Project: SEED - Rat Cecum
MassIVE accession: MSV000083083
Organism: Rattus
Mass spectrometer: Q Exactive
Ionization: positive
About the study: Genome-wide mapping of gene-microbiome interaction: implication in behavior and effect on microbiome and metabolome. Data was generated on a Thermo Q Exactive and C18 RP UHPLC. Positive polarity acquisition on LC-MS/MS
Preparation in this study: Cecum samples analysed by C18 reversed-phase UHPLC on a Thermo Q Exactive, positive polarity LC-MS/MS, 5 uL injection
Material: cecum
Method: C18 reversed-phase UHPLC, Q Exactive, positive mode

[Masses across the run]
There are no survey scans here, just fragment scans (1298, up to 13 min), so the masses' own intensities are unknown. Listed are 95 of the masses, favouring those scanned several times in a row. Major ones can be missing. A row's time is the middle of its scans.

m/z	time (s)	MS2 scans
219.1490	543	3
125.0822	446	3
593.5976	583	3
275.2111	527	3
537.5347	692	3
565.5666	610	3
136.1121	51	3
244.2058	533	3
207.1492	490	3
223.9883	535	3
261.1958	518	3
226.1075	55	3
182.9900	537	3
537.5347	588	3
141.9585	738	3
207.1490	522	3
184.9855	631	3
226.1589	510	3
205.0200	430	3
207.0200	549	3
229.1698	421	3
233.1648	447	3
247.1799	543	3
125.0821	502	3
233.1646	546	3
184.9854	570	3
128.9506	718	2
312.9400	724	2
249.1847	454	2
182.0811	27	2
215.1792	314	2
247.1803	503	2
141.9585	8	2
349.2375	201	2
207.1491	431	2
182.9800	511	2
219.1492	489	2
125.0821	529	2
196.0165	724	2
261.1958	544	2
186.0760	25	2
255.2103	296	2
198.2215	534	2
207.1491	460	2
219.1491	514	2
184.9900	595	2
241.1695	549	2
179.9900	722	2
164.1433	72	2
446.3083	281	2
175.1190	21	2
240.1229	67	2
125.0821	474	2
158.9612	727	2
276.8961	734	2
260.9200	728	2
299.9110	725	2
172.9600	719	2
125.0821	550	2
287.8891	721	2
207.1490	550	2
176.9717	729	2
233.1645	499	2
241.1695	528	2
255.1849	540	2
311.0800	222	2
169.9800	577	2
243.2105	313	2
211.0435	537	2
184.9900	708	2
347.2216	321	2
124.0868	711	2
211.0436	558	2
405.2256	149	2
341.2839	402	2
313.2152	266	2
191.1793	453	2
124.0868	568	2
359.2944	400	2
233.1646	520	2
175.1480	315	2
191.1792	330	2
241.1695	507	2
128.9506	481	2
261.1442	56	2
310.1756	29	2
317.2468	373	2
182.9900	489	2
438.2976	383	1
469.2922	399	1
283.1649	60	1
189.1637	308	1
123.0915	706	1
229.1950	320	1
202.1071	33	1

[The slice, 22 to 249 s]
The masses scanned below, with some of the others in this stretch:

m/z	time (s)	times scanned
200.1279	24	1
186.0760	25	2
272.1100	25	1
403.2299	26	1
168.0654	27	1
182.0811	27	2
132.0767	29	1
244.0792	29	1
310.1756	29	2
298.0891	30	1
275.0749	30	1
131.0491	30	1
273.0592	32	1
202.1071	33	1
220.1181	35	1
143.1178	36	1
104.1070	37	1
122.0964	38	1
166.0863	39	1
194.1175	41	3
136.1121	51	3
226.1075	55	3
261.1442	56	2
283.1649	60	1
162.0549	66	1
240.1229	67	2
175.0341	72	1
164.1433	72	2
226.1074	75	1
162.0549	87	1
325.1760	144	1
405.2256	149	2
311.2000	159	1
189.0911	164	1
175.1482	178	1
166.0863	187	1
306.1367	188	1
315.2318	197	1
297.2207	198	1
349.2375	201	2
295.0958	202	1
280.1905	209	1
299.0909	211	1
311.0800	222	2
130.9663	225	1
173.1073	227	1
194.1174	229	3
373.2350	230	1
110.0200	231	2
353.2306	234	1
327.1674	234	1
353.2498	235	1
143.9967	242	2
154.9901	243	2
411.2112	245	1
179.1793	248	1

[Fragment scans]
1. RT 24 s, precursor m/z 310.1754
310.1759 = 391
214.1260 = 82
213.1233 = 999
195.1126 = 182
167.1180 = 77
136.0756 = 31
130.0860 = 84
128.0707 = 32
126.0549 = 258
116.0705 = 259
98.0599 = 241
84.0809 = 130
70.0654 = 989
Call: Likely Pro-Pro-Pro, O=C(O)C1CCCN1C(=O)C1CCCN1C(=O)C1CCCN1 or a close isomer (C15H23N3O4, [M+H]+). (p = 0.78). Class: Polypeptides.
Annotated peaks:
70.0654 = C4H8N+
84.0809 = C5H10N+
98.0599 = C5H8NO+
116.0705 = C5H10NO2+ (loss of C10H14N2O2)
126.0549 = C6H8NO2+ (loss of C9H16N2O2)
130.0860 = C6H12NO2+ (loss of C9H12N2O2)
167.1180 = C9H15N2O+ (loss of C6H9NO3)
195.1126 = C10H15N2O2+ (loss of C5H9NO2)
213.1233 = C10H17N2O3+ (loss of C5H7NO)
310.1759 = C15H24N3O4+ (precursor)

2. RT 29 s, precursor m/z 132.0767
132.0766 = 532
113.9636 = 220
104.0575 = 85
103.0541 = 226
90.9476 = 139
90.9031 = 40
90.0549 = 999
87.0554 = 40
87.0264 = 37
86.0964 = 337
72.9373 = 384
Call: [M+H]+ of C4H9N3O2, probably Creatine, CN(CC(=O)O)C(=N)N.

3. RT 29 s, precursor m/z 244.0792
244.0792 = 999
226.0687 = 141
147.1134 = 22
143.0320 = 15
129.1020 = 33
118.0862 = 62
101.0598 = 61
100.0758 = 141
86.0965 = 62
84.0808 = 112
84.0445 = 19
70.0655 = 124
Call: Likely formula C8H15NO6 ([M+Na]+, ion C8H15NNaO6+). (p = 0.85). Class: Organooxygen compounds. This scan alone may not settle the call.
Ranked candidates for C8H15NO6 [M+Na]+:
N-Acetyl-D-Mannosamine, CC(=O)NC(C=O)C(O)C(O)C(O)CO (0.12)
N-acetylglucosamine, CC(=O)NC1C(O)OC(CO)C(O)C1O (0.05)
not listed (0.83)
Annotated peaks:
70.0655 = C4H8N+ (loss of C4H7NaO6)
84.0445 = C4H6NO+ (loss of C4H9NaO5)
84.0808 = C5H10N+ (loss of C3H5NaO6)
86.0965 = C5H12N+ (loss of C3H3NaO6)
100.0758 = C5H10NO+ (loss of C3H5NaO5)
101.0598 = C5H9O2+ (loss of C3H6NNaO4)
118.0862 = C5H12NO2+ (loss of C3H3NaO4)
143.0320 = C4H8NaO4+ (loss of C4H7NO2)
226.0687 = C8H13NNaO5+ (loss of H2O)
244.0792 = C8H15NNaO6+ (precursor)

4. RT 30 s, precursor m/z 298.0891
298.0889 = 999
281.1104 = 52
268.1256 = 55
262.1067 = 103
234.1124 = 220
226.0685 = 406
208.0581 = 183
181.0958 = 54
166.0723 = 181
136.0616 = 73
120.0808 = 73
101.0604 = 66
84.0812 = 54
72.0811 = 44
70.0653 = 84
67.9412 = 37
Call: Likely formula C11H17NO7 ([M+Na]+, ion C11H17NNaO7+). This scan alone may not settle the call. (p = 0.92).
Ranked candidates for C11H17NO7 [M+Na]+:
CC(O)=NC1C2OCC(O2)C(O)C1OC(C)C(=O)O (0.43)
CC(=O)NC1C2COC(O2)C(O)C1OC(C)C(=O)O (0.04)
not listed (0.53)
Annotated peaks:
70.0653 = C4H8N+
72.0811 = C4H10N+
84.0812 = C5H10N+
101.0604 = C5H9O2+ (loss of C6H8NNaO5)
120.0808 = C8H10N+ (loss of C3H7NaO7)
208.0581 = C8H11NNaO4+ (loss of C3H6O3)
226.0685 = C8H13NNaO5+ (loss of C3H4O2)
298.0889 = C11H17NNaO7+ (precursor)

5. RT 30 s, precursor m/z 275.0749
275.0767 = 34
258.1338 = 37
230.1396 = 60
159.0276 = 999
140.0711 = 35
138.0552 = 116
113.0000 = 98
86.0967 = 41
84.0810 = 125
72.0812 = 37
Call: Tentatively Deoxyinosine, O=c1[nH]cnc2c1ncn2C1CC(O)C(CO)O1 or a related isomer (C10H12N4O4, [M+Na]+). (p = 0.61). Class: Purine nucleosides.
Ranked candidates for C10H12N4O4 [M+Na]+:
Deoxyinosine, O=c1[nH]cnc2c1ncn2C1CC(O)C(CO)O1 (0.47)
not listed (0.53)
Annotated peaks:
84.0810 = C5H10N+ (loss of C5H2N3NaO4)
138.0552 = C7H8NO2+ (loss of C3H4N3NaO2)
159.0276 = C5H4N4NaO+ (loss of C5H8O3)
275.0767 = C10H12N4NaO4+ (precursor)

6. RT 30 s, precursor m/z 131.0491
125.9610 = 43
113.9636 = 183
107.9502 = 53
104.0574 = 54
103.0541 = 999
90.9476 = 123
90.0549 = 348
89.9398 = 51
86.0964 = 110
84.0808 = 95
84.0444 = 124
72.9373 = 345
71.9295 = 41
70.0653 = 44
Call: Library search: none. No formula scored well. Mass differences fit CO to 103.0541. By mass alone: 103.0541 C8H7+, 84.0808 C5H10N+.

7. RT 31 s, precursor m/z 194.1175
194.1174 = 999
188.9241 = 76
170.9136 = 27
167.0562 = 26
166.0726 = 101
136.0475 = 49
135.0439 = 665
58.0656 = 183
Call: Likely formula C11H15NO2 ([M+H]+, ion C11H16NO2+). This scan alone may not settle the call. (p = 0.92).
Annotated peaks:
58.0656 = C3H8N+ (loss of C8H8O2)
135.0439 = C8H7O2+ (loss of C3H9N)
194.1174 = C11H16NO2+ (precursor)

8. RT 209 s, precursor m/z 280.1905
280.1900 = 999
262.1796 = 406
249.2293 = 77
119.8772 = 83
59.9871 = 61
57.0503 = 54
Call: Ion formula C16H26NO3+; adduct and structure open. (p = 0.95).
Ranked candidates for C16H25NO3 [M+H]+:
CC1CC(O)C23CCCN4CCCC42C(=O)CC3C1O (0.11)
CC1CC(O)C2(CCCN3CCCC32)C2CC(=O)OC12 (0.08)
Serratezomine A, CC1CC2OC(=O)CC(C1O)C21CCCN2CCCC21 (0.06)
CC1CC23C4CCCN2CCCC3(O)C(CC4=O)C1O (0.03)
not listed (0.72)
Annotated peaks:
262.1796 = C16H24NO2+ (loss of H2O)
280.1900 = C16H26NO3+ (precursor)

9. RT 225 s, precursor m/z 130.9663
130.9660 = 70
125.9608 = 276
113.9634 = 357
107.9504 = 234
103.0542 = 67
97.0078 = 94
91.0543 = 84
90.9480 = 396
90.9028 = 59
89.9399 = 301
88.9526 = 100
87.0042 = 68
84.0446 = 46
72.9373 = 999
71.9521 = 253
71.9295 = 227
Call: Reads as inorganic or metal-containing ion. (p = 0.80)

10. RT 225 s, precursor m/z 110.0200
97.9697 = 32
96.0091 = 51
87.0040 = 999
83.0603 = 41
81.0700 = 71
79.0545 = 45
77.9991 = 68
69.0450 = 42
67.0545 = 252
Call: Reads as inorganic or metal-containing ion. This scan alone may not settle the call. (p = 0.90)

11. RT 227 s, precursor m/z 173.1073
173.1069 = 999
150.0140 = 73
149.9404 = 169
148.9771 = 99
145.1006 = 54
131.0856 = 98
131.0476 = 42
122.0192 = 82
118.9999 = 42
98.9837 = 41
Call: Reads as inorganic or metal-containing ion. This scan alone may not settle the call. (p = 0.78)

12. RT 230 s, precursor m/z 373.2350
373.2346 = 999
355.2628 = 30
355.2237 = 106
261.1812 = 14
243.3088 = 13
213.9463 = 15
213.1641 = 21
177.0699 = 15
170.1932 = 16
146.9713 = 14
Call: Tentative composition C21H34NaO4+. (p = 0.84).
Annotated peaks:
213.1641 = C16H21+
261.1812 = C15H26NaO2+ (loss of C6H8O2)
355.2237 = C21H32NaO3+ (loss of H2O)
373.2346 = C21H34NaO4+ (precursor)

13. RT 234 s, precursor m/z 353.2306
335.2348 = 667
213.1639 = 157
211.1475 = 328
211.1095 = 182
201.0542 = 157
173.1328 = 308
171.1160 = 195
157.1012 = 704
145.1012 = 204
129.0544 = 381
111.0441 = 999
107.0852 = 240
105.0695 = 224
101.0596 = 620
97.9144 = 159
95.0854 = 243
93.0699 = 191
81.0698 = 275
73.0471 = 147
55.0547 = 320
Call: Tentative composition C20H33O5+. (p = 0.68).
Annotated peaks:
55.0547 = C4H7+
81.0698 = C6H9+
93.0699 = C7H9+
95.0854 = C7H11+
101.0596 = C5H9O2+
105.0695 = C8H9+
107.0852 = C8H11+
111.0441 = C6H7O2+
129.0544 = C6H9O3+
145.1012 = C11H13+
157.1012 = C12H13+
171.1160 = C13H15+
173.1328 = C13H17+ (loss of C7H16O5)

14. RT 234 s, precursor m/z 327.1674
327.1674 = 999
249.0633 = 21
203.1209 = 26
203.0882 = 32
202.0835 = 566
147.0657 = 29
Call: Likely formula C17H24N2O3 ([M+Na]+, ion C17H24N2NaO3+). This scan alone may not settle the call. (p = 0.75).
Annotated peaks:
202.0835 = C10H13NNaO2+ (loss of C7H11NO)
327.1674 = C17H24N2NaO3+ (precursor)

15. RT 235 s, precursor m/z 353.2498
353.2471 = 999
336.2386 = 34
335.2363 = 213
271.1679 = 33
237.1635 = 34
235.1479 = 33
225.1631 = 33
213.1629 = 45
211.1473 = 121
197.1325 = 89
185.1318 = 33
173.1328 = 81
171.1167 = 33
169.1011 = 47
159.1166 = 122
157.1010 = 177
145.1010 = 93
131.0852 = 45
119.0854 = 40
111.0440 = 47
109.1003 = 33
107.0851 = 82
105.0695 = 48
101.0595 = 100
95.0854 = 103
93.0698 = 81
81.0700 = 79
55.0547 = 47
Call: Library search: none. No formula scored well. By mass alone: 173.1328 C13H17+, 145.1010 C11H13+, 131.0852 C10H11+, 119.0854 C9H11+, 111.0440 C6H7O2+, 107.0851 C8H11+, 105.0695 C8H9+, 101.0595 C5H9O2+, 95.0854 C7H11+, 93.0698 C7H9+, 81.0700 C6H9+, 55.0547 C4H7+.

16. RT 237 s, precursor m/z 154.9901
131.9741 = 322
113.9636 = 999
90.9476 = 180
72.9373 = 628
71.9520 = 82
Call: Reads as inorganic or metal-containing ion. (p = 0.80)

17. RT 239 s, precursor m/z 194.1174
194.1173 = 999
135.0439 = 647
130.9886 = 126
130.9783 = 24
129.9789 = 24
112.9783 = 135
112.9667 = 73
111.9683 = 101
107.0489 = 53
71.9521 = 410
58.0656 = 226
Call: Likely formula C11H16NO2 ([M]+, ion C11H16NO2+). (p = 0.81).
Ranked candidates for C11H16NO2 [M]+:
(4-carboxyphenyl)methyl-trimethylazanium, C[N+](C)(C)Cc1ccc(C(=O)O)cc1 (0.48)
(3-carboxyphenyl)methyl-trimethylazanium, C[N+](C)(C)Cc1cccc(C(=O)O)c1 (0.03)
not listed (0.49)
Annotated peaks:
58.0656 = C3H8N+ (loss of C8H8O2)
107.0489 = C7H7O+ (loss of C4H9NO)
135.0439 = C8H7O2+ (loss of C3H9N)
194.1173 = C11H16NO2+ (precursor)

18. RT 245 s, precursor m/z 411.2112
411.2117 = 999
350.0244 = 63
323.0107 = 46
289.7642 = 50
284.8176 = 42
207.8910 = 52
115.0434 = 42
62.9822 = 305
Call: Tentative composition C24H31N2O2S+. This scan alone may not settle the call.

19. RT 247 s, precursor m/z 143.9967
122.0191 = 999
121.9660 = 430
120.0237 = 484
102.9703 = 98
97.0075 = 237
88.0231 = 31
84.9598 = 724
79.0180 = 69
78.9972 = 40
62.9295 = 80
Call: Reads as inorganic or metal-containing ion. This scan alone may not settle the call. (p = 0.78)

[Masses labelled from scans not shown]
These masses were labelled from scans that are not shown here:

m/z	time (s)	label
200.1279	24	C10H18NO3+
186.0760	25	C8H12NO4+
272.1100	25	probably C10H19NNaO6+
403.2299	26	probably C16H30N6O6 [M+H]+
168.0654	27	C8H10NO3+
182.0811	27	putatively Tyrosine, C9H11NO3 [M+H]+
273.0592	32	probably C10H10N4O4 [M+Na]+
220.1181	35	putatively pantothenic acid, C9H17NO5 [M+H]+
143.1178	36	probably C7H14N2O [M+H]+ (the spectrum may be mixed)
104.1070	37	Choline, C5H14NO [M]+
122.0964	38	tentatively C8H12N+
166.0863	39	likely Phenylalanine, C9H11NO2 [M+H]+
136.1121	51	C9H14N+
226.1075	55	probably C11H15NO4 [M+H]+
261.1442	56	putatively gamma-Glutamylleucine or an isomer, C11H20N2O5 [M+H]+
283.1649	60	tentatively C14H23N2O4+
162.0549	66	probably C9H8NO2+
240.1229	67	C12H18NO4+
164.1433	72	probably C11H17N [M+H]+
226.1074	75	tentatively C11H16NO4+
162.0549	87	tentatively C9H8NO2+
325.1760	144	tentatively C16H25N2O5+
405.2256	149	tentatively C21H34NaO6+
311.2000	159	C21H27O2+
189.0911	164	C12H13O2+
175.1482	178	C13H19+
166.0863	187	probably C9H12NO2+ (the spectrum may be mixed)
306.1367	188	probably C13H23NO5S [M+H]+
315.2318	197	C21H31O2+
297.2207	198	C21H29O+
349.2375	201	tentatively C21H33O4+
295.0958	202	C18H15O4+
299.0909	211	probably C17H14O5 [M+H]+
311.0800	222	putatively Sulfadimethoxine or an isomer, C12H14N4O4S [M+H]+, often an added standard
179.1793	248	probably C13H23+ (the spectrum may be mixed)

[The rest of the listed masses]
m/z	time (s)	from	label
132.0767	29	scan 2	likely Creatine, C4H9N3O2 [M+H]+
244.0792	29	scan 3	probably C8H15NO6 [M+Na]+
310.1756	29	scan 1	likely Pro-Pro-Pro or an isomer, C15H23N3O4 [M+H]+
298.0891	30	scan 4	probably C11H17NO7 [M+Na]+
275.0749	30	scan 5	tentatively Deoxyinosine or an isomer, C10H12N4O4 [M+Na]+
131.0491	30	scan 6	no label
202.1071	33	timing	probably [M+H-H2O]+ of the molecule that gives 220.1181 (putatively pantothenic acid)
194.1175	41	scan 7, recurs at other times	probably C11H15NO2 [M+H]+ (perhaps background, or a peak's tail)
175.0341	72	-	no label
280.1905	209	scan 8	C16H26NO3+
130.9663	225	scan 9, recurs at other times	probably an inorganic or metal-containing ion (perhaps background, or a peak's tail)
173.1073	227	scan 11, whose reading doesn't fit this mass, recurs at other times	no label (perhaps background, or a peak's tail)
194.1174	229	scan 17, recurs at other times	probably C11H16NO2 [M]+ (perhaps background, or a peak's tail)
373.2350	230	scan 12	tentatively C21H34NaO4+
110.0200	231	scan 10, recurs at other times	probably an inorganic or metal-containing ion (perhaps background, or a peak's tail)
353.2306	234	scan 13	tentatively C20H33O5+
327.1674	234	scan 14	probably C17H24N2O3 [M+Na]+
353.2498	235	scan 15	no label
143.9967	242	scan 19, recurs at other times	probably an inorganic or metal-containing ion (perhaps background, or a peak's tail)
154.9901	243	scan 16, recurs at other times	probably an inorganic or metal-containing ion (perhaps background, or a peak's tail)
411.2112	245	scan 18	tentatively C24H31N2O2S+

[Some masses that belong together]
- At 35 s, 2 masses probably come from one molecule, putatively pantothenic acid (C9H17NO5): 220.1181 [M+H]+ and 202.1071 [M+H-H2O]+.